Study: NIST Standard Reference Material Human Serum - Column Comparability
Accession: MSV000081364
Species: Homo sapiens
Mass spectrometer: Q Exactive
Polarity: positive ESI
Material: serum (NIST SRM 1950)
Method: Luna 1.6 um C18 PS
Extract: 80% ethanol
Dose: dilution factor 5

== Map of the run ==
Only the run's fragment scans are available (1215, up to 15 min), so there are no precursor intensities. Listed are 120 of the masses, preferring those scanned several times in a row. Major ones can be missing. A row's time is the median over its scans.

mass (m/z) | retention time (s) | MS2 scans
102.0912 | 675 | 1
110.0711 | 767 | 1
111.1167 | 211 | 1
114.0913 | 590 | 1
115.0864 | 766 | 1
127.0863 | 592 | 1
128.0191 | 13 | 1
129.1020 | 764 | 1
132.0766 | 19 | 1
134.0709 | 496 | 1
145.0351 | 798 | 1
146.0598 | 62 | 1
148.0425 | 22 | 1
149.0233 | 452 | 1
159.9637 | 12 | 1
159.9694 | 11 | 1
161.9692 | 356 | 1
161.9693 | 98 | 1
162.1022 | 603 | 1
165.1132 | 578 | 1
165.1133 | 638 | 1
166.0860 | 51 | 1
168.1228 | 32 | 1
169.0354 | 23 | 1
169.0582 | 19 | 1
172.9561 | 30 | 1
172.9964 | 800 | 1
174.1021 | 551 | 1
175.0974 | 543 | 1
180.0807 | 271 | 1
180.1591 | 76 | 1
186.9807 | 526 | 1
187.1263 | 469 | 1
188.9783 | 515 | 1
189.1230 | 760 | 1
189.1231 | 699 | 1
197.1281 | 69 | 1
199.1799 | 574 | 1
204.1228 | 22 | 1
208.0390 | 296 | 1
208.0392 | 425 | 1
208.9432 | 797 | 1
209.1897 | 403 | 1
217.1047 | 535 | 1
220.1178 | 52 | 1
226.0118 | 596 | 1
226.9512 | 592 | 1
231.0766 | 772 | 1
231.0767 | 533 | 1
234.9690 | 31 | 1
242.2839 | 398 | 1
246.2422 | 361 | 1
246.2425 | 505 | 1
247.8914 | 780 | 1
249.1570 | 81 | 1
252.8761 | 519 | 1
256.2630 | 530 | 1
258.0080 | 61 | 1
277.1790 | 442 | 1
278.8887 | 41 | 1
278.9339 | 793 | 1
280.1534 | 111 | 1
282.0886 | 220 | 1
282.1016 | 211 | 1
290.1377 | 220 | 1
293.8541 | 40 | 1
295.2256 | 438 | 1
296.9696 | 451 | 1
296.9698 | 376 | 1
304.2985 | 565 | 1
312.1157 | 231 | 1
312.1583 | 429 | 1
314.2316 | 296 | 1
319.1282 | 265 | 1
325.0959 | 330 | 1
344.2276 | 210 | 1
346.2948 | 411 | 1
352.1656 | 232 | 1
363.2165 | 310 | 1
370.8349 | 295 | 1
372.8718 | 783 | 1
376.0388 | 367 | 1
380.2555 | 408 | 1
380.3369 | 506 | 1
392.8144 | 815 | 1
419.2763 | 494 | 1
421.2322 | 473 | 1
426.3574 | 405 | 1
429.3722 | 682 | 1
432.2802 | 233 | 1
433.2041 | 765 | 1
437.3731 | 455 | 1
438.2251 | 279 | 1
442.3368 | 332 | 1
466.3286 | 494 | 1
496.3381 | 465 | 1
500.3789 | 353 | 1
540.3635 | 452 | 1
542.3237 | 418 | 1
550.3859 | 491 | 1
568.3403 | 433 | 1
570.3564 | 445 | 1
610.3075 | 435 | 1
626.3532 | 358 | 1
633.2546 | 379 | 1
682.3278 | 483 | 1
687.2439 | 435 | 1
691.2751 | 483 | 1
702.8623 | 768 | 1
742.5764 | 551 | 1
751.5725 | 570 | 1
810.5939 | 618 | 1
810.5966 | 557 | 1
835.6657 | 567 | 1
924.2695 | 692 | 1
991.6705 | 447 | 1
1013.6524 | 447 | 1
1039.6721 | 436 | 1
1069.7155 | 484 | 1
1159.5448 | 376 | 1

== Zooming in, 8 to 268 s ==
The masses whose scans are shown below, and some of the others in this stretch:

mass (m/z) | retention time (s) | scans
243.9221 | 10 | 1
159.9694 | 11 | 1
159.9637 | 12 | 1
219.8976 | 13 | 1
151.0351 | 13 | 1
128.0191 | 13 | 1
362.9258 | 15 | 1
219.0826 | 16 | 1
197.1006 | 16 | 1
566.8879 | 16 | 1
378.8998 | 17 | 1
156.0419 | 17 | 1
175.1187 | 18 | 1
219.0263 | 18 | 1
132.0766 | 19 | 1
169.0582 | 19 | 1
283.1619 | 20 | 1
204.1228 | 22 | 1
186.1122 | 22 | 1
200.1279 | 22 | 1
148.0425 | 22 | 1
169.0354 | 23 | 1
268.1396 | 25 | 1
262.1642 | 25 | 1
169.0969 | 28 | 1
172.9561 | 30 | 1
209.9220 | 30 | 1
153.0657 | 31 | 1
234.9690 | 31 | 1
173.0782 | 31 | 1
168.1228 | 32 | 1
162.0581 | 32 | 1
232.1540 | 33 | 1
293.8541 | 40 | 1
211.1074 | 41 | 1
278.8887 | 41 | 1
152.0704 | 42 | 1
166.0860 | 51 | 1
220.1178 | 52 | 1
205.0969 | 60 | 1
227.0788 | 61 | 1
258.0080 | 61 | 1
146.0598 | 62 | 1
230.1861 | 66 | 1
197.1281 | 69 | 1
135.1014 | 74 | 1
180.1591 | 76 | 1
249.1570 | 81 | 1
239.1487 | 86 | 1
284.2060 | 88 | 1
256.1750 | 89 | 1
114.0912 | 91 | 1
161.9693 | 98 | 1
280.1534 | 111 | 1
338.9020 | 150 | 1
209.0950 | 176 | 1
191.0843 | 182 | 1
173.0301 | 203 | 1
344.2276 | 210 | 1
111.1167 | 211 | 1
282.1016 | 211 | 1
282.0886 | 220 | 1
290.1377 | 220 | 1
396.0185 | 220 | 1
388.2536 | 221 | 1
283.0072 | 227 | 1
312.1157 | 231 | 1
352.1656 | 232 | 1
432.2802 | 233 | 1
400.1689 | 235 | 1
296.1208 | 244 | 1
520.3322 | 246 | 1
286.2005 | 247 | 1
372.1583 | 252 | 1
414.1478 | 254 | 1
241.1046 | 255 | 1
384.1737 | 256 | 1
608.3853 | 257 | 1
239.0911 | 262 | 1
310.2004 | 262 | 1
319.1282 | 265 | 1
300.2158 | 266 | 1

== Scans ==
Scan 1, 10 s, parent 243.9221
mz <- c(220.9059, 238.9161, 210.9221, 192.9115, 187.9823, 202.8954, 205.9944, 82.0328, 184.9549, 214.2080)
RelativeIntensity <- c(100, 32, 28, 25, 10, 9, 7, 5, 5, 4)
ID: Reads as inorganic or metal-containing ion. (p = 0.80)

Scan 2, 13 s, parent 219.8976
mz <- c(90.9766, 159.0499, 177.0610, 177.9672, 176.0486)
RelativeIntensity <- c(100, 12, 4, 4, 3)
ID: Reads as inorganic or metal-containing ion. (p = 0.65)

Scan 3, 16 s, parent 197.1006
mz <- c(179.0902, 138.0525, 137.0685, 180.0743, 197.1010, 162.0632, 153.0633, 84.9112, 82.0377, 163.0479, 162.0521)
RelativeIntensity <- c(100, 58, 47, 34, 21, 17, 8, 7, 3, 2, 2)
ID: Putatively Arginine (C6H14N4O2, [M+Na]+): N=C(N)NCCCC(N)C(=O)O.
Fragment ions:
137.0685: C5H10N2NaO+
138.0525: C5H9NNaO2+
179.0902: C6H12N4NaO+
180.0743: C6H11N3NaO2+
197.1010: C6H14N4NaO2+ (precursor)

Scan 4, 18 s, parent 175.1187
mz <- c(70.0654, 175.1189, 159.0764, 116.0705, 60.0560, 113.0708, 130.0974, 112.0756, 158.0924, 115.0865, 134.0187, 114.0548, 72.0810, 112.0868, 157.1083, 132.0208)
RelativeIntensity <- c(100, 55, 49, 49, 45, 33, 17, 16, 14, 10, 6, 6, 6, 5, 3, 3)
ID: Appears at about the same time as scan 3, and the two masses fit one molecule, C6H14N4O2, as [M+Na]+ there and [M+H]+ here. C6H14N4O2, seen as [M+H]+; assigned to Arginine, NC(N)=NCCCC(N)C(=O)O. (p = 0.93).
Chance of each structure for C6H14N4O2 [M+H]+:
Arginine, NC(N)=NCCCC(N)C(=O)O (0.93)
other (0.07)
Fragment ions:
70.0654: C4H8N+
72.0810: C4H10N+
112.0868: C5H10N3+
113.0708: C5H9N2O+
114.0548: C5H8NO2+
115.0865: C5H11N2O+
116.0705: C5H10NO2+ from *CCCC(N)C(=O)O
130.0974: C5H12N3O+
158.0924: C6H12N3O2+
175.1189: C6H15N4O2+ (precursor)

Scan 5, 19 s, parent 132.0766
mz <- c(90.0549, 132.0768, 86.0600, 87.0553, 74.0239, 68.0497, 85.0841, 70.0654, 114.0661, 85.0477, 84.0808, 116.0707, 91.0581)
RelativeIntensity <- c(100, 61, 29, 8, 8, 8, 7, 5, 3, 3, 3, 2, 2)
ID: C4H9N3O2, [M+H]+: Creatine or an isomer (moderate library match). CN(CC(=O)O)C(=N)N.
Fragment ions:
87.0553: C3H7N2O+
90.0549: C3H8NO2+
114.0661: C4H8N3O+
132.0768: C4H10N3O2+ (precursor)

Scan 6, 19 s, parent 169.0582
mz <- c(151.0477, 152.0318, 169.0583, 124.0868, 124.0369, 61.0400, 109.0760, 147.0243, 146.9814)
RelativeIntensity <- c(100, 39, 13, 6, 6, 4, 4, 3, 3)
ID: C5H10N2O3, seen as [M+Na]+; assigned to Glutamine, NC(=O)CCC(N)C(=O)O. (p = 0.92).
Chance of each structure for C5H10N2O3 [M+Na]+:
Glutamine, NC(=O)CCC(N)C(=O)O (0.92)
other (0.08)
Fragment ions:
124.0369: C4H7NNaO2+
151.0477: C5H8N2NaO2+
152.0318: C5H7NNaO3+
169.0583: C5H10N2NaO3+ (precursor)

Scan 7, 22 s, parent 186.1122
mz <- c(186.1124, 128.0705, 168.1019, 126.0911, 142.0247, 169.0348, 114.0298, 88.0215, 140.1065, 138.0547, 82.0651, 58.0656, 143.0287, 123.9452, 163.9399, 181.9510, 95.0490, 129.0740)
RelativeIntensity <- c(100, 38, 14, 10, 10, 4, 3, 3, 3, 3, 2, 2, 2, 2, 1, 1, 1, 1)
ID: The ion is C9H16NO3+. (p = 1.00).
Fragment ions:
58.0656: C3H8N+
82.0651: C5H8N+
126.0911: C7H12NO+
128.0705: C6H10NO2+
138.0547: C7H8NO2+
140.1065: C8H14NO+
168.1019: C9H14NO2+
186.1124: C9H16NO3+ (precursor)

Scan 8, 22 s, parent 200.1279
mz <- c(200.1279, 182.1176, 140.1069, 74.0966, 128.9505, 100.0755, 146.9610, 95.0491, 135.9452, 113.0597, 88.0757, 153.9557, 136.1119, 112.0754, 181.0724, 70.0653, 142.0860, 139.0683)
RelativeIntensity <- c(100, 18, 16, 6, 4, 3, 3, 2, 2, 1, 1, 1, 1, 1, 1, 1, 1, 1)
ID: The ion is C10H18NO3+. (p = 0.98).
Fragment ions:
70.0653: C4H8N+
74.0966: C4H12N+
88.0757: C4H10NO+
95.0491: C6H7O+
100.0755: C5H10NO+
112.0754: C6H10NO+
113.0597: C6H9O2+
136.1119: C9H14N+
140.1069: C8H14NO+
182.1176: C10H16NO2+
200.1279: C10H18NO3+ (precursor)

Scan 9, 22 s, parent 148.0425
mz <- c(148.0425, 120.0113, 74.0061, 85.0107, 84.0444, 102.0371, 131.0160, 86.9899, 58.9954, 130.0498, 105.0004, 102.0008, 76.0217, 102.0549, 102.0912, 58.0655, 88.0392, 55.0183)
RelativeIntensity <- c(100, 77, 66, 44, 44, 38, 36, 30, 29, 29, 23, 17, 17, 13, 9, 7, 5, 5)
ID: The ion is C5H10NO2S+. (p = 0.94). Likely class: Carboxylic acids and derivatives.
Fragment ions:
55.0183: C3H3O+
58.0655: C3H8N+
58.9954: C2H3S+
74.0061: C2H4NS+
76.0217: C2H6NS+
84.0444: C4H6NO+
85.0107: C4H5S+
86.9899: C3H3OS+
88.0392: C3H6NO2+
102.0008: C3H4NOS+
102.0371: C4H8NS+
102.0549: C4H8NO2+
105.0004: C3H5O2S+
120.0113: C3H6NO2S+
131.0160: C5H7O2S+
148.0425: C5H10NO2S+ (precursor)

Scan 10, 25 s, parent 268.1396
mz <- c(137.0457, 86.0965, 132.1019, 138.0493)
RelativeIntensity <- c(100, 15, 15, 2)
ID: C11H18N5O3+; most likely C11H17N5O3 as [M+H]+. No structure assigned. (p = 0.90).
Fragment ions:
86.0965: C5H12N+
132.1019: C6H14NO2+
137.0457: C5H5N4O+

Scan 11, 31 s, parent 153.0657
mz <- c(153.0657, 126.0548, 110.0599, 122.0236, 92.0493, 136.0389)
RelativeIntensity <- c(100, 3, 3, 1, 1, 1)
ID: C7H8N2O2, seen as [M+H]+; assigned to N1-Methyl-2-pyridone-5-carboxamide, Cn1cc(C(N)=O)ccc1=O. (p = 0.90).
Chance of each structure for C7H8N2O2 [M+H]+:
N1-Methyl-2-pyridone-5-carboxamide, Cn1cc(C(N)=O)ccc1=O (0.90)
other (0.10)
Fragment ions:
92.0493: C6H6N+
110.0599: C6H8NO+
122.0236: C6H4NO2+
126.0548: C6H8NO2+
136.0389: C7H6NO2+
153.0657: C7H9N2O2+ (precursor)

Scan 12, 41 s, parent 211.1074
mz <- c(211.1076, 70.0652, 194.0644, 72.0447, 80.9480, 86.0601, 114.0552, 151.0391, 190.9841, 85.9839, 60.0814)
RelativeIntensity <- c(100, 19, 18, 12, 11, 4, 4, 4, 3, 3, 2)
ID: Ion formula probably C10H15N2O3+. (p = 0.72).
Fragment ions:
60.0814: C3H10N+
70.0652: C4H8N+
72.0447: C3H6NO+
86.0601: C4H8NO+
114.0552: C5H8NO2+
151.0391: C8H7O3+
211.1076: C10H15N2O3+ (precursor)

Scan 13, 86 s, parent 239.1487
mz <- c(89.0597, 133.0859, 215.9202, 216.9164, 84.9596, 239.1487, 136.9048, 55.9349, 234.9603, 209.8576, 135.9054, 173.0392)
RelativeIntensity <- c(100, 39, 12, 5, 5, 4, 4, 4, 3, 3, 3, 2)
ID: The ion is C10H23O6+. Possibly formed in the source. (p = 1.00).
Fragment ions:
89.0597: C4H9O2+
133.0859: C6H13O3+
239.1487: C10H23O6+ (precursor)

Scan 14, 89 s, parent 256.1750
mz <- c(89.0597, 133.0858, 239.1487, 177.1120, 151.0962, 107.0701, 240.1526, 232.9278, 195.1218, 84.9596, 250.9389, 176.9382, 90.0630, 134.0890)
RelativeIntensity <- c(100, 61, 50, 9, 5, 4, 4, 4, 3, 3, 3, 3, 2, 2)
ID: Level 3: C10H22O6 | [M+NH4]+ | pentaethylene glycol or isomer | C(CO)OCCOCCOCCOCCO.
Fragment ions:
89.0597: C4H9O2+
133.0858: C6H13O3+
177.1120: C8H17O4+

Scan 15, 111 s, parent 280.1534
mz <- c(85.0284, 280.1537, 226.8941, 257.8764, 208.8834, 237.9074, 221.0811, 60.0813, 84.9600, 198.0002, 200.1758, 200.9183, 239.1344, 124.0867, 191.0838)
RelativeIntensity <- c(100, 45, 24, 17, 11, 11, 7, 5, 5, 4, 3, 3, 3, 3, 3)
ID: The ion is C15H22NO4+. (p = 0.98).
Fragment ions:
60.0813: C3H10N+
85.0284: C4H5O2+
221.0811: C12H13O4+
280.1537: C15H22NO4+ (precursor)

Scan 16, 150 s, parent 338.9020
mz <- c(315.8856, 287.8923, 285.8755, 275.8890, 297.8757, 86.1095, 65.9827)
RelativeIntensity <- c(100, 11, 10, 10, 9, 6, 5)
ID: Reads as inorganic or metal-containing ion. (p = 0.80)

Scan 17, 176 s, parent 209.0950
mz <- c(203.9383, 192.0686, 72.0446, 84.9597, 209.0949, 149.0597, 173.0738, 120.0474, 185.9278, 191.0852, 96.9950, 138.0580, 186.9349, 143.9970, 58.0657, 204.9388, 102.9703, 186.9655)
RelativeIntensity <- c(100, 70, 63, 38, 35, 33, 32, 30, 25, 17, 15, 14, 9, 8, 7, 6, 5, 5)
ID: Neutral losses: NH3 to 192.0686, H2O to 191.0852, 2 H2O to 173.0738.

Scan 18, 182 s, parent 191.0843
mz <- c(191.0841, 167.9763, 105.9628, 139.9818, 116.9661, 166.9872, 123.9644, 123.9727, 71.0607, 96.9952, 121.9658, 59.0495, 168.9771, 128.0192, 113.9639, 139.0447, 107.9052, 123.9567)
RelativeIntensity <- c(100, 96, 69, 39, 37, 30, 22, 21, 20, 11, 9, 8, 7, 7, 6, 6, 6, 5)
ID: Not annotated.

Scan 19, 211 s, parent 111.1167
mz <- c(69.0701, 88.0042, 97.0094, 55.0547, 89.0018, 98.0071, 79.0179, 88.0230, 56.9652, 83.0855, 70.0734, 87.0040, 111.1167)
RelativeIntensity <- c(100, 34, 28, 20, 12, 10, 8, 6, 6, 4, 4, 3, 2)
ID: The ion is C8H15+. (p = 0.99).
Fragment ions:
55.0547: C4H7+
69.0701: C5H9+
111.1167: C8H15+ (precursor)

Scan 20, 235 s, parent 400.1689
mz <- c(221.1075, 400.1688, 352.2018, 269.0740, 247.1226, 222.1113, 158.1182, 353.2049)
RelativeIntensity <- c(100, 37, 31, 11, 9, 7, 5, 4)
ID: C21H25N3O3S, seen as [M+H]+. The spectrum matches Quetiapine Sulfoxide, [O-][S+]1c2ccccc2N=C(N2CCN(CCOCCO)CC2)c2ccccc21 (MSI level 2).
Fragment ions:
158.1182: C8H16NO2+
221.1075: C15H13N2+
247.1226: C17H15N2+
269.0740: C15H13N2OS+
352.2018: C21H26N3O2+
400.1688: C21H26N3O3S+ (precursor)

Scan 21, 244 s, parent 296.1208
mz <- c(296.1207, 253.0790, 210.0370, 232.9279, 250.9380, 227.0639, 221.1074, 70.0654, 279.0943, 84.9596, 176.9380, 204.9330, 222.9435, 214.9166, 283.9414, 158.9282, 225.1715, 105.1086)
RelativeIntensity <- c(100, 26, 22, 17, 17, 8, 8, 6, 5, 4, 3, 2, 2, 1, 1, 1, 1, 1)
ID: C17H17N3S, seen as [M+H]+; assigned to c1ccc2c(c1)N=C(N1CCNCC1)c1ccccc1S2. (p = 0.96).
Chance of each structure for C17H17N3S [M+H]+:
c1ccc2c(c1)N=C(N1CCNCC1)c1ccccc1S2 (0.96)
other (0.04)
Fragment ions:
70.0654: C4H8N+
210.0370: C13H8NS+ from *C1=Nc2ccccc2Sc2ccccc21
221.1074: C15H13N2+
227.0639: C13H11N2S+
253.0790: C15H13N2S+
279.0943: C17H15N2S+
296.1207: C17H18N3S+ (precursor)

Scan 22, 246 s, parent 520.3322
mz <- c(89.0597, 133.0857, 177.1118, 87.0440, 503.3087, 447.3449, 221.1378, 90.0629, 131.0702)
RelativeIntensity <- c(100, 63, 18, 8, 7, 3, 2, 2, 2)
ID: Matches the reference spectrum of undecaethylene glycol. Formula C22H46O12, ion [M+NH4]+, structure OCCOCCOCCOCCOCCOCCOCCOCCOCCOCCOCCO.
Fragment ions:
87.0440: C4H7O2+
89.0597: C4H9O2+ from *CCOCCO
131.0702: C6H11O3+
133.0857: C6H13O3+ from *CCOCCOCCO
177.1118: C8H17O4+ from *CCOCCOCCOCCO
221.1378: C10H21O5+ from *CCOCCOCCOCCOCCO

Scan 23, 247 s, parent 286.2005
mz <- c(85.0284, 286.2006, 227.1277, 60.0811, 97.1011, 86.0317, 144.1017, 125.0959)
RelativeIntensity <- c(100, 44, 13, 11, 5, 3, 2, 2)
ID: The ion is C15H28NO4+. (p = 1.00).
Fragment ions:
60.0811: C3H10N+
85.0284: C4H5O2+
97.1011: C7H13+
227.1277: C12H19O4+
286.2006: C15H28NO4+ (precursor)

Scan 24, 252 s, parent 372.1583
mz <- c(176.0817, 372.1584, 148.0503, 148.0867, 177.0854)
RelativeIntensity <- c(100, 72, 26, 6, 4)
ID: C19H22ClN5O, seen as [M+H]+; assigned to Trazodone, O=c1n(CCCN2CCN(c3cccc(Cl)c3)CC2)nc2ccccn12. (p = 1.00).
Chance of each structure for C19H22ClN5O [M+H]+:
Trazodone, O=c1n(CCCN2CCN(c3cccc(Cl)c3)CC2)nc2ccccn12 (1.00)
other (0.00)
Fragment ions:
148.0503: C7H6N3O+ from *Cn1nc2ccccn2c1=O
148.0867: C8H10N3+
176.0817: C9H10N3O+ from *CCCn1nc2ccccn2c1=O
372.1584: C19H23ClN5O+ (precursor)

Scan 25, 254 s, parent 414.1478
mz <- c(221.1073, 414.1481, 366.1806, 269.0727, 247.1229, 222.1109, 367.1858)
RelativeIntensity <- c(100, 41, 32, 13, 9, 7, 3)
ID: C21H24N3O4S+; most likely C21H23N3O4S as [M+H]+. No structure assigned. (p = 0.97).
Chance of each structure for C21H23N3O4S [M+H]+:
O=C(O)COCCN1CCN(C2=Nc3ccccc3S(=O)c3ccccc32)CC1 (in silico) (0.20)
other (0.80)
Fragment ions:
221.1073: C15H13N2+
247.1229: C17H15N2+
366.1806: C21H24N3O3+
414.1481: C21H24N3O4S+ (precursor)

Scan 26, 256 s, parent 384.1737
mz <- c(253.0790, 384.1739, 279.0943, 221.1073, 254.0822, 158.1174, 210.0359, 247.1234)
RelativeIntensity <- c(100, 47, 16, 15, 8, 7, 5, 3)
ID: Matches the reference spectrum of Quetiapine. Formula C21H25N3O2S, ion [M+H]+, structure OCCOCCN1CCN(C2=Nc3ccccc3Sc3ccccc32)CC1.
Fragment ions:
158.1174: C8H16NO2+
221.1073: C15H13N2+
247.1234: C17H15N2+
253.0790: C15H13N2S+
279.0943: C17H15N2S+
384.1739: C21H26N3O2S+ (precursor)

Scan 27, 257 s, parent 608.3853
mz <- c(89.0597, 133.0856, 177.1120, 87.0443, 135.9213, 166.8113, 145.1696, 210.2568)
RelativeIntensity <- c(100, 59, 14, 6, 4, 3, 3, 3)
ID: C26H54O14, seen as [M+NH4]+; assigned to HO-PEG13-OH, OCCOCCOCCOCCOCCOCCOCCOCCOCCOCCOCCOCCOCCO. (p = 0.96).
Chance of each structure for C26H54O14 [M+NH4]+:
HO-PEG13-OH, OCCOCCOCCOCCOCCOCCOCCOCCOCCOCCOCCOCCOCCO (0.96)
other (0.04)
Fragment ions:
87.0443: C4H7O2+
89.0597: C4H9O2+ from *CCOCCO
133.0856: C6H13O3+ from *CCOCCOCCO
177.1120: C8H17O4+ from *CCOCCOCCOCCO

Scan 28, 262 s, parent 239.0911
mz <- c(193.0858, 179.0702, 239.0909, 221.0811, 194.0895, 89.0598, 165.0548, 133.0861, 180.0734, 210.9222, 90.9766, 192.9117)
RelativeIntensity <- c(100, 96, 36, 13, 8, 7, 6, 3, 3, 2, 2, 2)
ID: C12H15O5+; most likely C12H14O5 as [M+H]+. No structure assigned. (p = 0.98).
Chance of each structure for C12H14O5 [M+H]+:
3-carboxy-4-methyl-5-propylene-2-furanpropanoic acid, CC=Cc1oc(CCC(=O)O)c(C(=O)O)c1C (0.35)
3,4-dimethyl-5-carboxyethyl-2-furanacrylic acid, Cc1c(C=CC(=O)O)oc(CCC(=O)O)c1C (0.14)
CC1=CC(=O)C(CC(=O)O)(CC(=O)O)C(C)=C1 (0.04)
CC1=CC=C(C)C(CC(=O)O)(CC(=O)O)C1=O (0.03)
other (0.44)
Fragment ions:
89.0598: C4H9O2+
165.0548: C9H9O3+
179.0702: C10H11O3+
193.0858: C11H13O3+
221.0811: C12H13O4+
239.0909: C12H15O5+ (precursor)

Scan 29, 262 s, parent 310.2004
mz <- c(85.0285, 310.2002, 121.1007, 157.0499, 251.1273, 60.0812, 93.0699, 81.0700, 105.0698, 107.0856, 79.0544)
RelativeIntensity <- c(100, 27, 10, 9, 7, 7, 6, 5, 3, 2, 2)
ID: acylcarnitine; CAR 10:3; C17H27NO4; [M+H]+.
Fragment ions:
60.0812: C3H10N+
81.0700: C6H9+
85.0285: C4H5O2+
93.0699: C7H9+
121.1007: C9H13+
157.0499: C7H9O4+
251.1273: C14H19O4+
310.2002: C17H28NO4+ (precursor)

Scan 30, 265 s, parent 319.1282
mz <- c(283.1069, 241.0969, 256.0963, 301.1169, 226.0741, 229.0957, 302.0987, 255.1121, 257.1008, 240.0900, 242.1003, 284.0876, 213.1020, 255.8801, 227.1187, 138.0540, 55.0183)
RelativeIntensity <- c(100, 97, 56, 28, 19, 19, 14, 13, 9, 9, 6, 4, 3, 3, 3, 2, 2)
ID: C16H19N2O5+; most likely C16H18N2O5 as [M+H]+. No structure assigned. (p = 0.99).
Chance of each structure for C16H18N2O5 [M+H]+:
C=CC1=C(C)C(=O)NC1(O)C=C1NC(=O)C(CCC(=O)O)=C1C (0.19)
C=CC1=C(C)C(=O)NC1=CC1(O)NC(=O)C(CCC(=O)O)=C1C (0.08)
C=CC1=C(C)C(O)(C=C2NC(=O)C(CCC(=O)O)=C2C)NC1=O (0.06)
other (0.67)
Fragment ions:
226.0741: C13H10N2O2+•
241.0969: C14H13N2O2+
255.1121: C15H15N2O2+
256.0963: C15H14NO3+
283.1069: C16H15N2O3+
301.1169: C16H17N2O4+

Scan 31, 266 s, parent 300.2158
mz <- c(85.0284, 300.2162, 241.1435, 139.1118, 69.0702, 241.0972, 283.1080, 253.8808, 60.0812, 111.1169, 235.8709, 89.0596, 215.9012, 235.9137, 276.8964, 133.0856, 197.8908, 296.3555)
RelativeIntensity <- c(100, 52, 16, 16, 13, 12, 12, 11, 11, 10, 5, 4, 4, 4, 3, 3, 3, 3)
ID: Lipid: CAR 9:1 (C16H29NO4, [M+H]+).
Fragment ions:
60.0812: C3H10N+
69.0702: C5H9+
85.0284: C4H5O2+
111.1169: C8H15+
139.1118: C9H15O+
241.1435: C13H21O4+
300.2162: C16H30NO4+ (precursor)

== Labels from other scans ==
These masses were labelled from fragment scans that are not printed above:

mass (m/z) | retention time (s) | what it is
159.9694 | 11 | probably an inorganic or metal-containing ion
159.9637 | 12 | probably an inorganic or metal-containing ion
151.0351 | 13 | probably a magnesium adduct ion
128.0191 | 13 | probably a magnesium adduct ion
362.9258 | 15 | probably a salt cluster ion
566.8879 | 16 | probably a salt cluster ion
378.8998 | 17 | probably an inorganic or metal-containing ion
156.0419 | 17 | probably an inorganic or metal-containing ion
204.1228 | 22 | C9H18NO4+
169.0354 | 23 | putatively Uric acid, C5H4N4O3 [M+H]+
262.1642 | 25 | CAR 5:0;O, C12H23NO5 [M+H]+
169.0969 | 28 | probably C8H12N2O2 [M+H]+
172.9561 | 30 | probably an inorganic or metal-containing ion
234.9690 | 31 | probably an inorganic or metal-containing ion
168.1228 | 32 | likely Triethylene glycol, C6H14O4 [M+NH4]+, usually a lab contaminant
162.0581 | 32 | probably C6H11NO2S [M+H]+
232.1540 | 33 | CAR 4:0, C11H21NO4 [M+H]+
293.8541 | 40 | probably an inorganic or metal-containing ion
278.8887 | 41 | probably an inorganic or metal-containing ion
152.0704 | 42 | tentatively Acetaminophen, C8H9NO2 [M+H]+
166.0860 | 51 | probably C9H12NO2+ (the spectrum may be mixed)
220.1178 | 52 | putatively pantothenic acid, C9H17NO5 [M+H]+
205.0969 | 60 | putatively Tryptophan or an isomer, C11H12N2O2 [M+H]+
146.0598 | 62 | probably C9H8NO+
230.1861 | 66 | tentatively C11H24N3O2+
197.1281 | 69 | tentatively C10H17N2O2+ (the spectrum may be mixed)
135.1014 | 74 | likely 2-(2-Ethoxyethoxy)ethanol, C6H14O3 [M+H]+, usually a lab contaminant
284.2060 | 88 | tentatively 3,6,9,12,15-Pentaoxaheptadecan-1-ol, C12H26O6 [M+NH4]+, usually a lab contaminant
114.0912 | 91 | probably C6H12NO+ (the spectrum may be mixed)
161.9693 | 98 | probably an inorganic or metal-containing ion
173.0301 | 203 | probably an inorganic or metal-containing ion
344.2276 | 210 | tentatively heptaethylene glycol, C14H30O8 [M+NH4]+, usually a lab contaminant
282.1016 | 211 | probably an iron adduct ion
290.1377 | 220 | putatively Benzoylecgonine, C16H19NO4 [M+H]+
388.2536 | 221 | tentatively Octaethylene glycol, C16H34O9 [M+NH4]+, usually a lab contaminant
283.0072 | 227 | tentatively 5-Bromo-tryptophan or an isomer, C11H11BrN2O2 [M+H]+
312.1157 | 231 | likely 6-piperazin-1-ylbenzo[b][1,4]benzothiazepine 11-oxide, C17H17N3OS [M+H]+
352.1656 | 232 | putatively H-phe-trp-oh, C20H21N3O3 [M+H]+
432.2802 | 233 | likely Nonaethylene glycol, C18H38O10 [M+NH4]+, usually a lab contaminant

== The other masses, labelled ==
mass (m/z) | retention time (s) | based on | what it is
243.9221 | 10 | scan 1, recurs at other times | probably an inorganic or metal-containing ion (perhaps background, or a peak's tail)
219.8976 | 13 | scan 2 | probably an inorganic or metal-containing ion
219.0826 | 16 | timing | probably [M+2Na-H]+ of the molecule that gives 175.1187 (Arginine)
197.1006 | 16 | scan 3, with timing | probably [M+Na]+ of the molecule that gives 175.1187 (Arginine)
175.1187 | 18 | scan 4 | Arginine, C6H14N4O2 [M+H]+
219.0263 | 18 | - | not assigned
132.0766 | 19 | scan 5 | tentatively Creatine or an isomer, C4H9N3O2 [M+H]+
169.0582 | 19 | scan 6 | Glutamine, C5H10N2O3 [M+Na]+
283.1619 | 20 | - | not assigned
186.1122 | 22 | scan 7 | C9H16NO3+
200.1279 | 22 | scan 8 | C10H18NO3+
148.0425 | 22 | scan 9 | C5H10NO2S+
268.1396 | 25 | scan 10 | probably C11H17N5O3 [M+H]+
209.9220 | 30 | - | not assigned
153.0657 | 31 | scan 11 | N1-Methyl-2-pyridone-5-carboxamide, C7H8N2O2 [M+H]+
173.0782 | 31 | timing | probably [M+Na]+ of the molecule that gives 168.1228 (likely Triethylene glycol), usually a lab contaminant
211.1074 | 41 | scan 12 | tentatively C10H15N2O3+
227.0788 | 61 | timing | probably [M+Na]+ of the molecule that gives 205.0969 (putatively Tryptophan or an isomer)
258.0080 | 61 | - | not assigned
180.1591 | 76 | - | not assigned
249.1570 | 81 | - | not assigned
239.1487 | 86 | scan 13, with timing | probably [M+H]+ of the molecule that gives 256.1750 (tentatively pentaethylene glycol or an isomer), usually a lab contaminant
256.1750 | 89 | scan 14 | tentatively pentaethylene glycol or an isomer, C10H22O6 [M+NH4]+, usually a lab contaminant
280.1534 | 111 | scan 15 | C15H22NO4+
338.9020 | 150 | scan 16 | probably an inorganic or metal-containing ion
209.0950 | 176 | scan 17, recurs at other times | not assigned (perhaps background, or a peak's tail)
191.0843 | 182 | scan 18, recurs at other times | not assigned (perhaps background, or a peak's tail)
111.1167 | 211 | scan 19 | C8H15+
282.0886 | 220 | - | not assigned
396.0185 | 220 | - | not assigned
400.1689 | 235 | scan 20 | putatively Quetiapine Sulfoxide, C21H25N3O3S [M+H]+
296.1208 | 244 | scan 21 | c1ccc2c(c1)N=C(N1CCNCC1)c1ccccc1S2, C17H17N3S [M+H]+
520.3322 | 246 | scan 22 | putatively undecaethylene glycol, C22H46O12 [M+NH4]+, usually a lab contaminant
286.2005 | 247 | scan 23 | C15H28NO4+
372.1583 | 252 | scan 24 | Trazodone, C19H22ClN5O [M+H]+
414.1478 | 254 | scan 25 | probably C21H23N3O4S [M+H]+
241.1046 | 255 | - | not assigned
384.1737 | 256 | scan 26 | putatively Quetiapine, C21H25N3O2S [M+H]+
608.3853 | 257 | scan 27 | HO-PEG13-OH, C26H54O14 [M+NH4]+, usually a lab contaminant
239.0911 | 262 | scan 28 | probably C12H14O5 [M+H]+
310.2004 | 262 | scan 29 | CAR 10:3, C17H27NO4 [M+H]+
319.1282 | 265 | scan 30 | probably C16H18N2O5 [M+H]+
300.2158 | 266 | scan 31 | CAR 9:1, C16H29NO4 [M+H]+

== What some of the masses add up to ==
- At 18 s, 3 masses probably come from one molecule, Arginine (C6H14N4O2): 175.1187 [M+H]+, 197.1006 [M+Na]+ and 219.0826 [M+2Na-H]+.
- At 32 s, 2 masses probably come from one molecule, likely Triethylene glycol (C6H14O4), usually a lab contaminant: 168.1228 [M+NH4]+ and 173.0782 [M+Na]+.
- At 60 s, 2 masses probably come from one molecule, putatively Tryptophan or an isomer (C11H12N2O2): 205.0969 [M+H]+ and 227.0788 [M+Na]+.
- At 89 s, 2 masses probably come from one molecule, tentatively pentaethylene glycol or an isomer (C10H22O6), usually a lab contaminant: 256.1750 [M+NH4]+ and 239.1487 [M+H]+.